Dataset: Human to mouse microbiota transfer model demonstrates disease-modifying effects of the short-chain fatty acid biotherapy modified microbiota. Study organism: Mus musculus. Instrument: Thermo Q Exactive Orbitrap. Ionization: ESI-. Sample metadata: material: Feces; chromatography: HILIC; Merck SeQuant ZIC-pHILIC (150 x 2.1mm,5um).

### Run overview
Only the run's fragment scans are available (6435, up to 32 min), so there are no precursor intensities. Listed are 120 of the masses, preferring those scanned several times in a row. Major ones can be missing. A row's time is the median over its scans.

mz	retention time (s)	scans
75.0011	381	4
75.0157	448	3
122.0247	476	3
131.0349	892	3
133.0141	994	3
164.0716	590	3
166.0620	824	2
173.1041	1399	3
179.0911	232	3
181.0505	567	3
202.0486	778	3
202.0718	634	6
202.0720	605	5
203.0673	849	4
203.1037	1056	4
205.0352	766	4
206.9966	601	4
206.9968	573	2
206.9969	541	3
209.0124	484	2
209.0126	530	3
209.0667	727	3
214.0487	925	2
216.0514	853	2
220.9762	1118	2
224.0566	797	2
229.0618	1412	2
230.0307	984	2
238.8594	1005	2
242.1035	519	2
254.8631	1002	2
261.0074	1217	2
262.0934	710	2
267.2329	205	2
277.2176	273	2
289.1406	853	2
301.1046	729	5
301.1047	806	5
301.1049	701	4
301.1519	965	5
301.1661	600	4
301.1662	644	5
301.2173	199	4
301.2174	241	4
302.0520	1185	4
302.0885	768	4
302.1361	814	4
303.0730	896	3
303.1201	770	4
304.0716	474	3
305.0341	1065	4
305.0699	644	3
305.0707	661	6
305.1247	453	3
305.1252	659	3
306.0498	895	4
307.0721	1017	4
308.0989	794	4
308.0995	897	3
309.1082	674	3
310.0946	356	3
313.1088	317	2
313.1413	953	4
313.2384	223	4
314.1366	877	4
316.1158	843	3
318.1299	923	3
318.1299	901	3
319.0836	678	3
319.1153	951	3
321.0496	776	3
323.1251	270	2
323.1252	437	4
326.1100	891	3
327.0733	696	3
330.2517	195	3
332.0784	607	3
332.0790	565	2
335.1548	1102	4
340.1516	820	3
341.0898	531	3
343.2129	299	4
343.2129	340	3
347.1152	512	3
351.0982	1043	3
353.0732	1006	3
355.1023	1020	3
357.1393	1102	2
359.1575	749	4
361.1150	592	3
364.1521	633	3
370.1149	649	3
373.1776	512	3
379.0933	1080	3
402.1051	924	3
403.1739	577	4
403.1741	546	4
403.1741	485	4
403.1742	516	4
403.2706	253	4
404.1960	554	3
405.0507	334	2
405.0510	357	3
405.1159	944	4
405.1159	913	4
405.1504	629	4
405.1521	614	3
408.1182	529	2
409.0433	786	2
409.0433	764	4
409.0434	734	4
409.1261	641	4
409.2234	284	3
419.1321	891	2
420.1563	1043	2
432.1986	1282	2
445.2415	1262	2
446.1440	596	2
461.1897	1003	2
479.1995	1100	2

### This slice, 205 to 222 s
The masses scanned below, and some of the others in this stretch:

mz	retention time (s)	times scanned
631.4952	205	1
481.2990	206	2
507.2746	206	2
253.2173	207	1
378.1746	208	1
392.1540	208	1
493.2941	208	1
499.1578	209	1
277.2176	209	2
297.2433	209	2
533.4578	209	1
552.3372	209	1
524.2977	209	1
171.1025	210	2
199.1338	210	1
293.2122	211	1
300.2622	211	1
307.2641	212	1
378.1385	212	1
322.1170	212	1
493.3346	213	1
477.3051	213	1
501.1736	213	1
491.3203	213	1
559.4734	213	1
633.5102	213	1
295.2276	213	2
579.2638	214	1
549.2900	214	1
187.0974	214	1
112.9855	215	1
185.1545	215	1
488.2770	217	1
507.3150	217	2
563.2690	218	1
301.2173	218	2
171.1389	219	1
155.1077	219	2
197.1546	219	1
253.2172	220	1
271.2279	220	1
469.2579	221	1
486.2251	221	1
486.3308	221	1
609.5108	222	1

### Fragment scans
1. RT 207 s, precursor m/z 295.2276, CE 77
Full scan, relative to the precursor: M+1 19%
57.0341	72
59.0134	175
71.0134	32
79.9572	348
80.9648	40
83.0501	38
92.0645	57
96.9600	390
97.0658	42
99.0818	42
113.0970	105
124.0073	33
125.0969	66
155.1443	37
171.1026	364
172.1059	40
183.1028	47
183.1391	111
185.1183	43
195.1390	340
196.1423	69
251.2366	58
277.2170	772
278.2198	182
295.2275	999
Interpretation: Ion C18H31O3-, likely [M-H]- of C18H32O3; structure open.
Peaks:
57.0341 C3H5O-
59.0134 C2H3O2-
71.0134 C3H3O2-
83.0501 C5H7O-
97.0658 C6H9O-
99.0818 C6H11O-
113.0970 C7H13O-
125.0969 C8H13O-
155.1443 C10H19O-
171.1026 C9H15O3-
183.1028 C10H15O3-
183.1391 C11H19O2-
185.1183 C10H17O3-
195.1390 C12H19O2-
277.2170 C18H29O2- (H2O lost)
295.2275 precursor

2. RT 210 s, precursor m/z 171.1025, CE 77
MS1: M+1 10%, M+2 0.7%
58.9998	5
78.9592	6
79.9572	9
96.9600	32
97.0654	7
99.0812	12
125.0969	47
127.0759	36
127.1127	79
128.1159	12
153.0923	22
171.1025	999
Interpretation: Ion formula C9H15O3-; adduct and structure open.
Peaks:
97.0654 C6H9O- (C3H6O2 lost)
99.0812 C6H11O- (C3H4O2 lost)
125.0969 C8H13O- (CH2O2 lost)
127.0759 C7H11O2- (C2H4O lost)
127.1127 C8H15O- (CO2 lost)
153.0923 C9H13O2- (H2O lost)
171.1025 precursor

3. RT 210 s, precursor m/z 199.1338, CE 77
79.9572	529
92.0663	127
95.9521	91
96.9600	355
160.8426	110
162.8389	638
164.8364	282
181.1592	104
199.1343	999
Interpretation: Best ion formula, uncertain: C11H19O3-. The spectrum may be mixed.

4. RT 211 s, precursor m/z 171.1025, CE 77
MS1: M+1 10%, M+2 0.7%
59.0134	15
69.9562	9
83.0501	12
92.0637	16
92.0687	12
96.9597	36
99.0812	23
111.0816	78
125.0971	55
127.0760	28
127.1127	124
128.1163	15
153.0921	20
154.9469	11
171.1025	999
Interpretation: Ion formula C9H15O3-; adduct and structure open.
Peaks:
59.0134 C2H3O2-
83.0501 C5H7O- (C4H8O2 lost)
92.0637 C7H8-•
99.0812 C6H11O- (C3H4O2 lost)
111.0816 C7H11O- (C2H4O2 lost)
125.0971 C8H13O- (CH2O2 lost)
127.0760 C7H11O2- (C2H4O lost)
127.1127 C8H15O- (CO2 lost)
153.0921 C9H13O2- (H2O lost)
171.1025 precursor

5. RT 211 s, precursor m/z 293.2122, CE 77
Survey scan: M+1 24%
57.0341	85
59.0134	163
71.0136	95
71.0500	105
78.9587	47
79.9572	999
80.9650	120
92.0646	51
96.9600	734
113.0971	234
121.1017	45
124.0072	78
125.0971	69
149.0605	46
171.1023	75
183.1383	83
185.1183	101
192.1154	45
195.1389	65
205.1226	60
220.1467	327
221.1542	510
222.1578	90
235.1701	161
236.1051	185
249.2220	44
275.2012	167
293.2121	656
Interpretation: Ion C18H29O3-, likely [M-H]- of C18H30O3; structure open.

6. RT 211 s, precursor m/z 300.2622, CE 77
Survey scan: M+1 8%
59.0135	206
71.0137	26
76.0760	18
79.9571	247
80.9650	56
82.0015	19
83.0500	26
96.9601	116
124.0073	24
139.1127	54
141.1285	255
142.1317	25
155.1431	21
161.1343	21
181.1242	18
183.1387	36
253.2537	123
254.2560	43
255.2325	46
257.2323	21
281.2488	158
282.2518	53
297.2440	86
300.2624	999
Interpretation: Low-mass fragments fit 83.0500 C5H7O-, 76.0760 C3H10NO-, 71.0137 C3H3O2-, 59.0135 C2H3O2-. Formula: undetermined. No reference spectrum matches.

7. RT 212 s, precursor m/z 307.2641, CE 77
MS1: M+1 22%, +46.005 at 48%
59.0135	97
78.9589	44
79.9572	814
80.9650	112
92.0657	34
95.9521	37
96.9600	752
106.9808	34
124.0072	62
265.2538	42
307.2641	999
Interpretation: Best ion formula, uncertain: C20H35O2-. Some main peaks are unassigned, so the spectrum may be mixed.

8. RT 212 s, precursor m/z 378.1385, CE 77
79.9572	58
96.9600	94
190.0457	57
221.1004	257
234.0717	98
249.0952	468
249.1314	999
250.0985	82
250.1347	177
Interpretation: Losses from the precursor: C5H7NO3 to 249.0952. Candidate ion formulas, none certain: C19H24NO5S-, score 0.23. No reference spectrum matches. The spectrum may be mixed.

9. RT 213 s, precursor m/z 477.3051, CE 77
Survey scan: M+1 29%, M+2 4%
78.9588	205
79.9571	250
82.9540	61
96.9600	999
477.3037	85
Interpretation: Likely CC(C)C(C)C=CC(C)C1CCC2C3CC=C4CC(OS(=O)(=O)O)CCC4(C)C3CCC12C or a close isomer (C28H46O4S, [M-H]-). Likely class: Steroids and steroid derivatives.
Chance of each structure for C28H46O4S [M-H]-:
CC(C)C(C)C=CC(C)C1CCC2C3CC=C4CC(OS(=O)(=O)O)CCC4(C)C3CCC12C, p=32%
C=CC(C)CCCC(C)C1CCC2C3CC=C4CC(OS(=O)(=O)O)CCC4(C)C3CCC12C, p=4%
not listed, p=64%
Peaks:
96.9600 HO4S-
477.3037 precursor

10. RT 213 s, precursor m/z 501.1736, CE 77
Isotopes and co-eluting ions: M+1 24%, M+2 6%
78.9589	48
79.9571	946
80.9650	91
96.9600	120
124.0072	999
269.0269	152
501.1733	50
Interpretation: Candidate ion formulas, none certain: C22H33N2O7S2-, score 0.25. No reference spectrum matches.

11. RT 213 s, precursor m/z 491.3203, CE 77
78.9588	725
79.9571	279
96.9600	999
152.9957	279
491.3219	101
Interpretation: Likely CCC(C=CC(C)C1CCC2C3CC=C4CC(OS(=O)(=O)O)CCC4(C)C3CCC12C)C(C)C or a close isomer (C29H48O4S, [M-H]-). Likely class: Steroids and steroid derivatives. The spectrum may be mixed.
Chance of each structure for C29H48O4S [M-H]-:
CCC(C=CC(C)C1CCC2C3CC=C4CC(OS(=O)(=O)O)CCC4(C)C3CCC12C)C(C)C, p=21%
Hymenosulfate, CC(=CC(C)C1CCC2C3CC=C4CC(OS(=O)(=O)O)CCC4(C)C3CCC12C)C(C)C(C)C, p=4%
not listed, p=75%
Peaks:
96.9600 HO4S-
491.3219 precursor

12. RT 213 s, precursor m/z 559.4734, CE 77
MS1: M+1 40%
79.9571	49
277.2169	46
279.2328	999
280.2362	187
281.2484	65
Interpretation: Ion formula C36H63O4-; adduct and structure open. Likely class: Fatty Acyls.
Peaks:
277.2169 C18H29O2-
279.2328 C18H31O2-
281.2484 C18H33O2-

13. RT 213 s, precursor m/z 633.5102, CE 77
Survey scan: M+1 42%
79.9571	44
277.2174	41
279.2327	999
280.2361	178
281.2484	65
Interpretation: Best ion formula, uncertain: C39H69O6-.
Peaks:
277.2174 C18H29O2-
279.2327 C18H31O2-
281.2484 C18H33O2-

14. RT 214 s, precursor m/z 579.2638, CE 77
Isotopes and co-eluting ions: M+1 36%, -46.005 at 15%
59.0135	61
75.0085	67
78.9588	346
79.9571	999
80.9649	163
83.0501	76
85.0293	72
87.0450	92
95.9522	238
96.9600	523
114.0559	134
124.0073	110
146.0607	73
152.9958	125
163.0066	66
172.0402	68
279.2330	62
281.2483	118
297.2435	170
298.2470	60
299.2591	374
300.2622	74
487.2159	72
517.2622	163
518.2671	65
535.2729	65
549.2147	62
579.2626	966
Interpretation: Low-mass fragments fit 114.0559 C5H8NO2-, 87.0450 C4H7O2-, 85.0293 C4H5O2-, 83.0501 C5H7O-, 75.0085 C2H3O3-, 59.0135 C2H3O2-. Formula: undetermined. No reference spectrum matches.

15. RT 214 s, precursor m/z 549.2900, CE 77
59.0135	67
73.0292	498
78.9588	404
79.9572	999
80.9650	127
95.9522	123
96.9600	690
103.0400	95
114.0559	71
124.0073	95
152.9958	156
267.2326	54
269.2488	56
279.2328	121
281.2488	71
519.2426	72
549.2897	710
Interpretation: Low-mass fragments fit 114.0559 C5H8NO2-, 103.0400 C4H7O3-, 73.0292 C3H5O2-, 59.0135 C2H3O2-. Formula: undetermined. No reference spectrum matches. The spectrum may be mixed.

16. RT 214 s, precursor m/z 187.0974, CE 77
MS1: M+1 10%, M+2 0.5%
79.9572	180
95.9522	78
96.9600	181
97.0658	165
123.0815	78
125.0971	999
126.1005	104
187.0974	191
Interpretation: [M-H]- of Azelaic acid (C9H16O4); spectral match. O=C(O)CCCCCCCC(=O)O.
Peaks:
97.0658 C6H9O- (C3H6O3 lost)
123.0815 C8H11O- (CH2O2 + H2O lost)
125.0971 C8H13O- (CH2O3 lost)
187.0974 precursor

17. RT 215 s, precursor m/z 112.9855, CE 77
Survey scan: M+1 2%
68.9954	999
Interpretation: Tentatively Trifluoroacetic acid, O=C(O)C(F)(F)F (C2HF3O2, [M-H]-). Likely class: Carboxylic acids and derivatives.
Chance of each structure for C2HF3O2 [M-H]-:
Trifluoroacetic acid, O=C(O)C(F)(F)F, p=51%
2,2-difluoro-2-hydroxyacetyl fluoride, O=C(F)C(O)(F)F, p=10%
3,3,4-trifluorodioxetane, FC1OOC1(F)F, p=4%
not listed, p=35%
Peaks:
68.9954 CF3- (CO2 lost)

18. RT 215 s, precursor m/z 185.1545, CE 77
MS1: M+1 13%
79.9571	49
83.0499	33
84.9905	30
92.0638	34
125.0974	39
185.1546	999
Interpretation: Ion C11H21O2-, likely [M-H]- of C11H22O2; structure open.
Chance of each structure for C11H22O2 [M-H]-:
4,8-dimethylnonanoate, CC(C)CCCC(C)CCC(=O)O, p=15%
not listed, p=85%
Peaks:
83.0499 C5H7O-
92.0638 C7H8-•
125.0974 C8H13O- (C3H8O lost)
185.1546 precursor

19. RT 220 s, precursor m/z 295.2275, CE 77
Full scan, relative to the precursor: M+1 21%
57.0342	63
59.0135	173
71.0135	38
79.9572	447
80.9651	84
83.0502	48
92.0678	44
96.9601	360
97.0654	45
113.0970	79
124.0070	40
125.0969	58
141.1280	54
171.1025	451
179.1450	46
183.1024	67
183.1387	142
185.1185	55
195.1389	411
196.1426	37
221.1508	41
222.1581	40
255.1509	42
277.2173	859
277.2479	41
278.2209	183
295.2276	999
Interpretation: Ion formula C18H31O3-; adduct and structure open.
Peaks:
57.0342 C3H5O-
59.0135 C2H3O2-
71.0135 C3H3O2-
83.0502 C5H7O-
97.0654 C6H9O-
113.0970 C7H13O-
125.0969 C8H13O-
141.1280 C9H17O-
171.1025 C9H15O3-
183.1024 C10H15O3-
183.1387 C11H19O2-
185.1185 C10H17O3-
195.1389 C12H19O2-
277.2173 C18H29O2- (H2O lost)
295.2276 precursor

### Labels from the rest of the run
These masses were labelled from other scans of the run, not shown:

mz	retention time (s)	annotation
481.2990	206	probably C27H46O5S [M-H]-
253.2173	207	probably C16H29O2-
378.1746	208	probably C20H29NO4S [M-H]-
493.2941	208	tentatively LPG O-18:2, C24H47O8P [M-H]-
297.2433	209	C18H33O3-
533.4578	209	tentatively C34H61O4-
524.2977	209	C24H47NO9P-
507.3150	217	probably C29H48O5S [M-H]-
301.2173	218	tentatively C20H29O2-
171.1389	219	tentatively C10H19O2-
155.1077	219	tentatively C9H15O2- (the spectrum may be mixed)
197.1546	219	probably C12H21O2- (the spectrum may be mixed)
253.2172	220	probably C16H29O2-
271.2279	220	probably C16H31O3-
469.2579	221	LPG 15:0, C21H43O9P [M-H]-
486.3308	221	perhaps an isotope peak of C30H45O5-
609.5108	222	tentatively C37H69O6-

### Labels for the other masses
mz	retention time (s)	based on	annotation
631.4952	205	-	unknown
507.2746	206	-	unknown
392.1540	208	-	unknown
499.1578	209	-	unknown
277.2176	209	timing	probably [M-H-H2O]- of the molecule that gives 295.2276 (C18H32O3)
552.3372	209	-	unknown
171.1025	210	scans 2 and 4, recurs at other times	C9H15O3- (perhaps background, or a peak's tail)
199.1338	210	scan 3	tentatively C11H19O3- (the spectrum may be mixed)
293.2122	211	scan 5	probably C18H30O3 [M-H]-
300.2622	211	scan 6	unknown
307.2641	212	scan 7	tentatively C20H35O2- (the spectrum may be mixed)
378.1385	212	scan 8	unknown
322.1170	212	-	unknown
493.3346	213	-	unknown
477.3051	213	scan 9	likely CC(C)C(C)C=CC(C)C1CCC2C3CC=C4CC(OS(=O)(=O)O)CCC4(C)C3CCC12C or an isomer, C28H46O4S [M-H]-
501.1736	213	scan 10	unknown
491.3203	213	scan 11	likely CCC(C=CC(C)C1CCC2C3CC=C4CC(OS(=O)(=O)O)CCC4(C)C3CCC12C)C(C)C or an isomer, C29H48O4S [M-H]- (the spectrum may be mixed)
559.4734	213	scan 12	C36H63O4-
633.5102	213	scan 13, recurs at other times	tentatively C39H69O6- (perhaps background, or a peak's tail)
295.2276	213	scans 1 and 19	probably C18H32O3 [M-H]-
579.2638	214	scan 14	unknown
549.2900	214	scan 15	unknown
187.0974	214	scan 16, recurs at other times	putatively Azelaic acid, C9H16O4 [M-H]- (perhaps background, or a peak's tail)
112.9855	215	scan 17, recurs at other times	tentatively Trifluoroacetic acid, C2HF3O2 [M-H]-, usually a lab contaminant (perhaps background, or a peak's tail)
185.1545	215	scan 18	probably C11H22O2 [M-H]-
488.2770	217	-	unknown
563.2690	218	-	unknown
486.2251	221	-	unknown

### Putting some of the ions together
- At 213 s, 2 masses probably come from one molecule, C18H32O3: 295.2276 [M-H]- and 277.2176 [M-H-H2O]-.